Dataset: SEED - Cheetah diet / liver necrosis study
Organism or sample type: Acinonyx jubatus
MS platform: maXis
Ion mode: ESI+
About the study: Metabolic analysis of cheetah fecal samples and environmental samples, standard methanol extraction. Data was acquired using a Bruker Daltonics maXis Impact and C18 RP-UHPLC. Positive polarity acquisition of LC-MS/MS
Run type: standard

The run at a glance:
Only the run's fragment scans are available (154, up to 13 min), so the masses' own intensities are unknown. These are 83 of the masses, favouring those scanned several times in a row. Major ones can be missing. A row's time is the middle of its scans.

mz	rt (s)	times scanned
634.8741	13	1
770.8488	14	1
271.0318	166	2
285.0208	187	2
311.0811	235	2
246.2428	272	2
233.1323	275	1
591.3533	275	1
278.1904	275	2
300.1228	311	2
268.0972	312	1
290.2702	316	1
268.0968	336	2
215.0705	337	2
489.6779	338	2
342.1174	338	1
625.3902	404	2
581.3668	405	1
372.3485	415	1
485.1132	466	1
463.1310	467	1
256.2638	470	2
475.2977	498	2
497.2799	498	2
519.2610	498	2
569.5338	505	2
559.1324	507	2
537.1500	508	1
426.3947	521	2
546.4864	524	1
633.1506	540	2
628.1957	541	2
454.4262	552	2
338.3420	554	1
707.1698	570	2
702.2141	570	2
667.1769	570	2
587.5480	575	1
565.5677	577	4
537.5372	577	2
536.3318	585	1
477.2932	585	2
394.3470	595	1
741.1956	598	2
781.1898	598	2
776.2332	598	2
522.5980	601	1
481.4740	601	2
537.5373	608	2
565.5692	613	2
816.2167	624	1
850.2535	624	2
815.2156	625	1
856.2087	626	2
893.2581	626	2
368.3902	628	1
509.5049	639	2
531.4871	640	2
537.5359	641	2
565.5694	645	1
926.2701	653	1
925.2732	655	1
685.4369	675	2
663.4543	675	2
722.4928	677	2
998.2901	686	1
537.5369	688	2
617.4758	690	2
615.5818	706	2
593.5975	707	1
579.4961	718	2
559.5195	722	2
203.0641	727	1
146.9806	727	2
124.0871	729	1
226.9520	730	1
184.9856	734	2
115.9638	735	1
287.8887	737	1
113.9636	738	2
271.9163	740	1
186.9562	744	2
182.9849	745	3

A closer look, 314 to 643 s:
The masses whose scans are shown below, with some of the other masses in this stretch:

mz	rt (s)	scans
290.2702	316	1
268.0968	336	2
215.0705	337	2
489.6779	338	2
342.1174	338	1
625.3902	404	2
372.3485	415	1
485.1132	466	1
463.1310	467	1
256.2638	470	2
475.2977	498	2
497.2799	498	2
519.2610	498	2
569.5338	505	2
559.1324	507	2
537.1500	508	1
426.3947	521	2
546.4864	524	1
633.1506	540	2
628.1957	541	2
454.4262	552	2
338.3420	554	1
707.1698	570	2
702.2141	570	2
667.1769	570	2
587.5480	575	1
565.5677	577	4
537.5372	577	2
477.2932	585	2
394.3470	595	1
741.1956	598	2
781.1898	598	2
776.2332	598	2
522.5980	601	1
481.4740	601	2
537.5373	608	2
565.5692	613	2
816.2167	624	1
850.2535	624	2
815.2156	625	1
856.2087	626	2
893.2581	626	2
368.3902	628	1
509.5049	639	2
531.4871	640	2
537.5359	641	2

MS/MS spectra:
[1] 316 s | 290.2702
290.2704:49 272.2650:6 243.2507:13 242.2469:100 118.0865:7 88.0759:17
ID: Best ion formula, uncertain: C16H36NO3+. Estimated probability 0.50.
Peak formulas, by exact mass: 290.2704 C16H36NO3+ precursor | 242.2469 C15H32NO+ (loss of CH4O2) | 118.0865 C5H12NO2+ (loss of C11H24O) | 88.0759 C4H10NO+
Candidates for C16H36NO3 [M]+, with the chance of each: dodecyl-hydroxy-bis(2-hydroxyethyl)azanium, CCCCCCCCCCCC[N+](O)(CCO)CCO (0.43) | something else (0.57)

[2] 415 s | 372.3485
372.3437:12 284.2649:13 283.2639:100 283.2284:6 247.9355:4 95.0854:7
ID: Likely 2-hexadecanoyloxyethyl-(2-hydroxyethyl)-dimethylazanium, CCCCCCCCCCCCCCCC(=O)OCC[N+](C)(C)CCO or a close isomer (C22H46NO3, [M]+). Estimated probability 0.81.
Peak formulas, by exact mass: 372.3437 C22H46NO3+ precursor | 283.2639 C18H35O2+ (loss of C4H11NO) | 95.0854 C7H11+

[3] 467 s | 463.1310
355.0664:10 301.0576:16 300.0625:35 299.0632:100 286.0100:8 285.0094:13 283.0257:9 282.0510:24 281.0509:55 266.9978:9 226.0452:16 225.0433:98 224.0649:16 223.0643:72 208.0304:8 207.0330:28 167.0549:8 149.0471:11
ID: No confident formula. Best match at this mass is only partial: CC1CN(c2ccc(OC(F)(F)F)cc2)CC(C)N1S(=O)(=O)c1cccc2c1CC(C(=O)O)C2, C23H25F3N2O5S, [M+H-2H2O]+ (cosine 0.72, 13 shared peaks).

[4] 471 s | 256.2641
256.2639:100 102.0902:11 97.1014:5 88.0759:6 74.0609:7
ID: The ion is C16H34NO+. Estimated probability 1.00.
Peak formulas, by exact mass: 256.2639 C16H34NO+ precursor | 97.1014 C7H13+ (loss of C9H21NO) | 88.0759 C4H10NO+ (loss of C12H24) | 74.0609 C3H8NO+ (loss of C13H26)

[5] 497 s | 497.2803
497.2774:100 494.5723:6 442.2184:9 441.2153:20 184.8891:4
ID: Tentatively bis(2,4-ditert-butylphenyl) hydrogen phosphate, CC(C)(C)c1ccc(OP(=O)(O)Oc2ccc(C(C)(C)C)cc2C(C)(C)C)c(C(C)(C)C)c1 (C28H43O4P, [M+Na]+). Estimated probability 0.53. Class: Organic phosphoric acids and derivatives. This ion alone may not settle the call.
Peak formulas, by exact mass: 497.2774 C28H43NaO4P+ precursor | 441.2153 C24H35NaO4P+ (loss of C4H8)

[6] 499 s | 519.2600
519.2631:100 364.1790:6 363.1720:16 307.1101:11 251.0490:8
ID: Elutes with scan 5, and together they fit one molecule, C28H43O4P, as [M+Na]+ there and [M+2Na-H]+ here. Going by this scan only: Best ion formula, uncertain: C24H40N4NaO5S+. This ion alone may not settle the call. Estimated probability 0.65.

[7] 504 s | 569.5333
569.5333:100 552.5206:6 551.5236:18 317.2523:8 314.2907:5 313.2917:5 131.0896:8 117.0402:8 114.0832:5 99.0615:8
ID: Reads as inorganic or metal-containing ion. This scan alone may not settle the call. Estimated probability 0.78.

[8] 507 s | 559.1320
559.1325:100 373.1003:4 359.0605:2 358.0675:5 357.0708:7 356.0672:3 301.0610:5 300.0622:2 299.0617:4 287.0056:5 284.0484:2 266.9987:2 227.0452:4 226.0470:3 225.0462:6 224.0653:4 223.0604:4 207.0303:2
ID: Reads as siloxane background ion. This scan alone may not settle the call. Estimated probability 0.93.

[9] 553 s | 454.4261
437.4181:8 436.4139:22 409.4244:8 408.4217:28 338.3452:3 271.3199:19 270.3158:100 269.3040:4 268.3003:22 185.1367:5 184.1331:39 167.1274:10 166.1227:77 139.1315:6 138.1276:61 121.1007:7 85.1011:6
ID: [M+H]+ of C28H55NO3; a weak lead is 10-(octadecylamino)-10-oxodecanoic acid, CCCCCCCCCCCCCCCCCCNC(=O)CCCCCCCCC(=O)O or something close to it. Estimated probability 0.69. Class: Fatty Acyls.
Peak formulas, by exact mass: 436.4139 C28H54NO2+ (loss of H2O) | 408.4217 C27H54NO+ (loss of CH2O2) | 270.3158 C18H40N+ (loss of C10H16O3) | 268.3003 C18H38N+ (loss of C10H18O3) | 184.1331 C10H18NO2+ | 166.1227 C10H16NO+ | 138.1276 C9H16N+ | 121.1007 C9H13+ | 85.1011 C6H13+

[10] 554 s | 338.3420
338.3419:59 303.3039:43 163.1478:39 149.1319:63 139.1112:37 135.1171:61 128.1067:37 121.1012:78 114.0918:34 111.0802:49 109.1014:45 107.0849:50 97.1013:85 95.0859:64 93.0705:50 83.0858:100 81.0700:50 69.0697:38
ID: Ion C22H44NO+, likely [M+H]+ of C22H43NO; structure open. Estimated probability 0.96. Class: Fatty Acyls.
Peak formulas, by exact mass: 338.3419 C22H44NO+ precursor | 303.3039 C22H39+ (loss of H2O + NH3) | 163.1478 C12H19+ | 149.1319 C11H17+ | 139.1112 C9H15O+ (loss of C13H29N) | 135.1171 C10H15+ | 128.1067 C7H14NO+ | 121.1012 C9H13+ | 114.0918 C6H12NO+ | 111.0802 C7H11O+ | 109.1014 C8H13+ | 107.0849 C8H11+ | 97.1013 C7H13+ | 95.0859 C7H11+ | 93.0705 C7H9+ | 83.0858 C6H11+ | 81.0700 C6H9+ | 69.0697 C5H9+

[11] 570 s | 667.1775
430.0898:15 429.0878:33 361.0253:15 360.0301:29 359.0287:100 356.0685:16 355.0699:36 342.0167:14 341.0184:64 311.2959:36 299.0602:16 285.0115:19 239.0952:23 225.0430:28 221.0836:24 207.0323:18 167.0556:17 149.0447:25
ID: Reads as siloxane background ion. Estimated probability 0.95.

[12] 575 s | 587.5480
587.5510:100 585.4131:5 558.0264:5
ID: The ion is C36H72N2NaO2+. This ion alone may not settle the call.

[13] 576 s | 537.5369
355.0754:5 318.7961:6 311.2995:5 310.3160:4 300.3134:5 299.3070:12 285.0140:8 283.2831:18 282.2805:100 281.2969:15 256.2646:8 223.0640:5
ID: [M+H]+ of C34H68N2O2; a weak lead is N-[2-(hexadecanoylamino)ethyl]hexadecanamide, CCCCCCCCCCCCCCCC(=O)NCCNC(=O)CCCCCCCCCCCCCCC or something close to it. Estimated probability 0.66. Class: Fatty Acyls.
Peak formulas, by exact mass: 299.3070 C18H39N2O+ | 282.2805 C18H36NO+ | 256.2646 C16H34NO+

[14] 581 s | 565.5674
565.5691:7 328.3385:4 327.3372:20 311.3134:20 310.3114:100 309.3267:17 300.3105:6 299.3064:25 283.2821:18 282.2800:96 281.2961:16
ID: Likely N-[2-(hexadecanoylamino)ethyl]octadecanamide, CCCCCCCCCCCCCCCCCC(=O)NCCNC(=O)CCCCCCCCCCCCCCC or a close isomer (C36H72N2O2, [M+H]+). Estimated probability 0.73. Class: Fatty Acyls.
Peak formulas, by exact mass: 565.5691 C36H73N2O2+ precursor | 327.3372 C20H43N2O+ | 310.3114 C20H40NO+ | 309.3267 C20H41N2+ | 299.3064 C18H39N2O+ | 282.2800 C18H36NO+ | 281.2961 C18H37N2+

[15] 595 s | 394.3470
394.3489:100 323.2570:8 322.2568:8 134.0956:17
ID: Likely DODPA, CC(C)(C)CC(C)(C)c1ccc(Nc2ccc(C(C)(C)CC(C)(C)C)cc2)cc1 or a close isomer (C28H43N, [M+H]+). Estimated probability 0.76. Class: Benzene and substituted derivatives. This scan alone may not settle the call.
Peak formulas, by exact mass: 394.3489 C28H44N+ precursor | 134.0956 C9H12N+
Candidates for C28H43N [M+H]+, with the chance of each: DODPA, CC(C)(C)CC(C)(C)c1ccc(Nc2ccc(C(C)(C)CC(C)(C)C)cc2)cc1 (0.43) | CCCCCC(C)(C)c1ccc(Nc2ccc(C(C)(C)CCCCC)cc2)cc1 (0.12) | CCC(C)(C)C(C)(C)c1ccc(Nc2ccc(C(C)(C)C(C)(C)CC)cc2)cc1 (0.04) | CCCC(C)C(C)(C)c1ccc(Nc2ccc(C(C)(C)C(C)CCC)cc2)cc1 (0.03) | something else (0.38)

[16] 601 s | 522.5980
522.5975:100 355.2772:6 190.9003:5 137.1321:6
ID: The ion is C36H76N+.

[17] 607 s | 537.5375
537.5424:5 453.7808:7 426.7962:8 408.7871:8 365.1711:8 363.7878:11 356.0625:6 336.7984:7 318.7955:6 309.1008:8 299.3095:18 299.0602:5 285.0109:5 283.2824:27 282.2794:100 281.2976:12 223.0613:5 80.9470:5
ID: [M+H]+ of C34H68N2O2; a weak lead is N-[2-(hexadecanoylamino)ethyl]hexadecanamide, CCCCCCCCCCCCCCCC(=O)NCCNC(=O)CCCCCCCCCCCCCCC or something close to it. This scan alone may not settle the call. Estimated probability 0.67.
Peak formulas, by exact mass: 282.2794 C18H36NO+

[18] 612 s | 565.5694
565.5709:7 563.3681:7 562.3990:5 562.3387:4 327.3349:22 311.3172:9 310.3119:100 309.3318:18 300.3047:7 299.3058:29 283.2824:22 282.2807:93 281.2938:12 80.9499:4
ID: Likely N-[2-(hexadecanoylamino)ethyl]octadecanamide, CCCCCCCCCCCCCCCCCC(=O)NCCNC(=O)CCCCCCCCCCCCCCC or a close isomer (C36H72N2O2, [M+H]+). Estimated probability 0.73. Class: Fatty Acyls.
Peak formulas, by exact mass: 565.5709 C36H73N2O2+ precursor | 310.3119 C20H40NO+ | 299.3058 C18H39N2O+ | 282.2807 C18H36NO+ | 281.2938 C18H37N2+

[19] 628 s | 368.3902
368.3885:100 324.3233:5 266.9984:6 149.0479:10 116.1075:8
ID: The ion is C24H50NO+. This scan alone may not settle the call.

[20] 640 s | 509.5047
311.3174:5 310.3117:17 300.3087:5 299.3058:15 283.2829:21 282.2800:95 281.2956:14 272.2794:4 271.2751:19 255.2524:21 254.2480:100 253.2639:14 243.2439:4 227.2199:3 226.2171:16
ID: [M+H]+ of C32H64N2O2; a weak lead is N-[2-(tetradecanoylamino)ethyl]hexadecanamide, CCCCCCCCCCCCCCCC(=O)NCCNC(=O)CCCCCCCCCCCCC or something close to it. Estimated probability 0.50. Class: Fatty Acyls.
Peak formulas, by exact mass: 310.3117 C20H40NO+ (loss of C12H25NO) | 299.3058 C18H39N2O+ | 282.2800 C18H36NO+ | 281.2956 C18H37N2+ | 271.2751 C16H35N2O+ | 254.2480 C16H32NO+ | 253.2639 C16H33N2+ | 226.2171 C14H28NO+

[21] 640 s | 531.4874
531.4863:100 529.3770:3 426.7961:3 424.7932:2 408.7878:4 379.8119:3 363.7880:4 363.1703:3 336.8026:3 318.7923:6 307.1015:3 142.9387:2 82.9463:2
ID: Comes out with scan 20, and the two masses fit one molecule, C32H64N2O2, as [M+H]+ there and [M+Na]+ here. The ion is then C32H64N2NaO2+.

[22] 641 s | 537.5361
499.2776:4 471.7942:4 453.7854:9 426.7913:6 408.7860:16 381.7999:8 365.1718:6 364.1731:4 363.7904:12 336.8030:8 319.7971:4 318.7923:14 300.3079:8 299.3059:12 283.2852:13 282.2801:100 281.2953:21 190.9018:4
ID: [M+H]+ of C34H68N2O2; a weak lead is N-[2-(hexadecanoylamino)ethyl]hexadecanamide, CCCCCCCCCCCCCCCC(=O)NCCNC(=O)CCCCCCCCCCCCCCC or something close to it. Estimated probability 0.64. Class: Fatty Acyls.
Peak formulas, by exact mass: 299.3059 C18H39N2O+ | 282.2801 C18H36NO+ | 281.2953 C18H37N2+

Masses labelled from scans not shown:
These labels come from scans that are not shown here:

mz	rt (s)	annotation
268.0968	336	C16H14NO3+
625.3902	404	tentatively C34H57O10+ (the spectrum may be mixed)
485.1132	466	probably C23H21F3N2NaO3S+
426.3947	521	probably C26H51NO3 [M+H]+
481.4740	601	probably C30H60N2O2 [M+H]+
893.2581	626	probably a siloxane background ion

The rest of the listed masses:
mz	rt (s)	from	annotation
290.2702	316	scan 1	tentatively C16H36NO3+
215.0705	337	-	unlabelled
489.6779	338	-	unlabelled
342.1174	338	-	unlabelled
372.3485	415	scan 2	likely 2-hexadecanoyloxyethyl-(2-hydroxyethyl)-dimethylazanium or an isomer, C22H46NO3 [M]+
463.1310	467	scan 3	unlabelled
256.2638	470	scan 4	C16H34NO+
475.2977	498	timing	probably [M+H]+ of the molecule that gives 497.2799 (C28H43O4P), usually a lab contaminant
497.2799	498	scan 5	tentatively bis(2,4-ditert-butylphenyl) hydrogen phosphate, C28H43O4P [M+Na]+, usually a lab contaminant
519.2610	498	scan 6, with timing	tentatively C24H40N4NaO5S+, though it may just be [M+2Na-H]+ of the molecule that gives 497.2799 (C28H43O4P), usually a lab contaminant
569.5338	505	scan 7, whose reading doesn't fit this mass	unlabelled
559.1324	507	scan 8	probably a siloxane background ion
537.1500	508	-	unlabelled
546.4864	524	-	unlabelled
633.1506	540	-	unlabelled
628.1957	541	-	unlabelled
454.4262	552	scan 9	tentatively 10-(octadecylamino)-10-oxodecanoic acid or an isomer, C28H55NO3 [M+H]+, usually a lab contaminant
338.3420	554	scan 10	probably C22H43NO [M+H]+
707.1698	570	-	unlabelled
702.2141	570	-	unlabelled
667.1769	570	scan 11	probably a siloxane background ion
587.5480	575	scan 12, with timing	probably [M+Na]+ of the molecule that gives 565.5677 (likely N-[2-(hexadecanoylamino)ethyl]octadecanamide or an isomer), usually a lab contaminant
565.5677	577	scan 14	likely N-[2-(hexadecanoylamino)ethyl]octadecanamide or an isomer, C36H72N2O2 [M+H]+, usually a lab contaminant
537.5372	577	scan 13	tentatively N-[2-(hexadecanoylamino)ethyl]hexadecanamide or an isomer, C34H68N2O2 [M+H]+, usually a lab contaminant
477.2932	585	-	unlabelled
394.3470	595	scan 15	likely DODPA or an isomer, C28H43N [M+H]+, usually a lab contaminant
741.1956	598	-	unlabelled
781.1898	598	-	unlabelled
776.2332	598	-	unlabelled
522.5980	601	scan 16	probably C36H76N+
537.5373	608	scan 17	tentatively N-[2-(hexadecanoylamino)ethyl]hexadecanamide or an isomer, C34H68N2O2 [M+H]+, usually a lab contaminant
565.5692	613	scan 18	likely N-[2-(hexadecanoylamino)ethyl]octadecanamide or an isomer, C36H72N2O2 [M+H]+, usually a lab contaminant
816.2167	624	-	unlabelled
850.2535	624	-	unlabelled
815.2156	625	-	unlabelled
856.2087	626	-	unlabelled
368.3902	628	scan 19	probably C24H50NO+
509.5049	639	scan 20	tentatively N-[2-(tetradecanoylamino)ethyl]hexadecanamide or an isomer, C32H64N2O2 [M+H]+, usually a lab contaminant
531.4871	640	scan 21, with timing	probably [M+Na]+ of the molecule that gives 509.5049 (C32H64N2O2), usually a lab contaminant
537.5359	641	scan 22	tentatively N-[2-(hexadecanoylamino)ethyl]hexadecanamide or an isomer, C34H68N2O2 [M+H]+, usually a lab contaminant

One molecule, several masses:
- At 498 s, 2 masses probably come from one molecule, tentatively bis(2,4-ditert-butylphenyl) hydrogen phosphate (C28H43O4P), usually a lab contaminant: 497.2799 [M+Na]+ and 475.2977 [M+H]+.
- At 577 s, 2 masses probably come from one molecule, likely N-[2-(hexadecanoylamino)ethyl]octadecanamide or an isomer (C36H72N2O2), usually a lab contaminant: 565.5677 [M+H]+ and 587.5480 [M+Na]+.
- At 639 s, 2 masses probably come from one molecule, tentatively N-[2-(tetradecanoylamino)ethyl]hexadecanamide or an isomer (C32H64N2O2), usually a lab contaminant: 509.5049 [M+H]+ and 531.4871 [M+Na]+.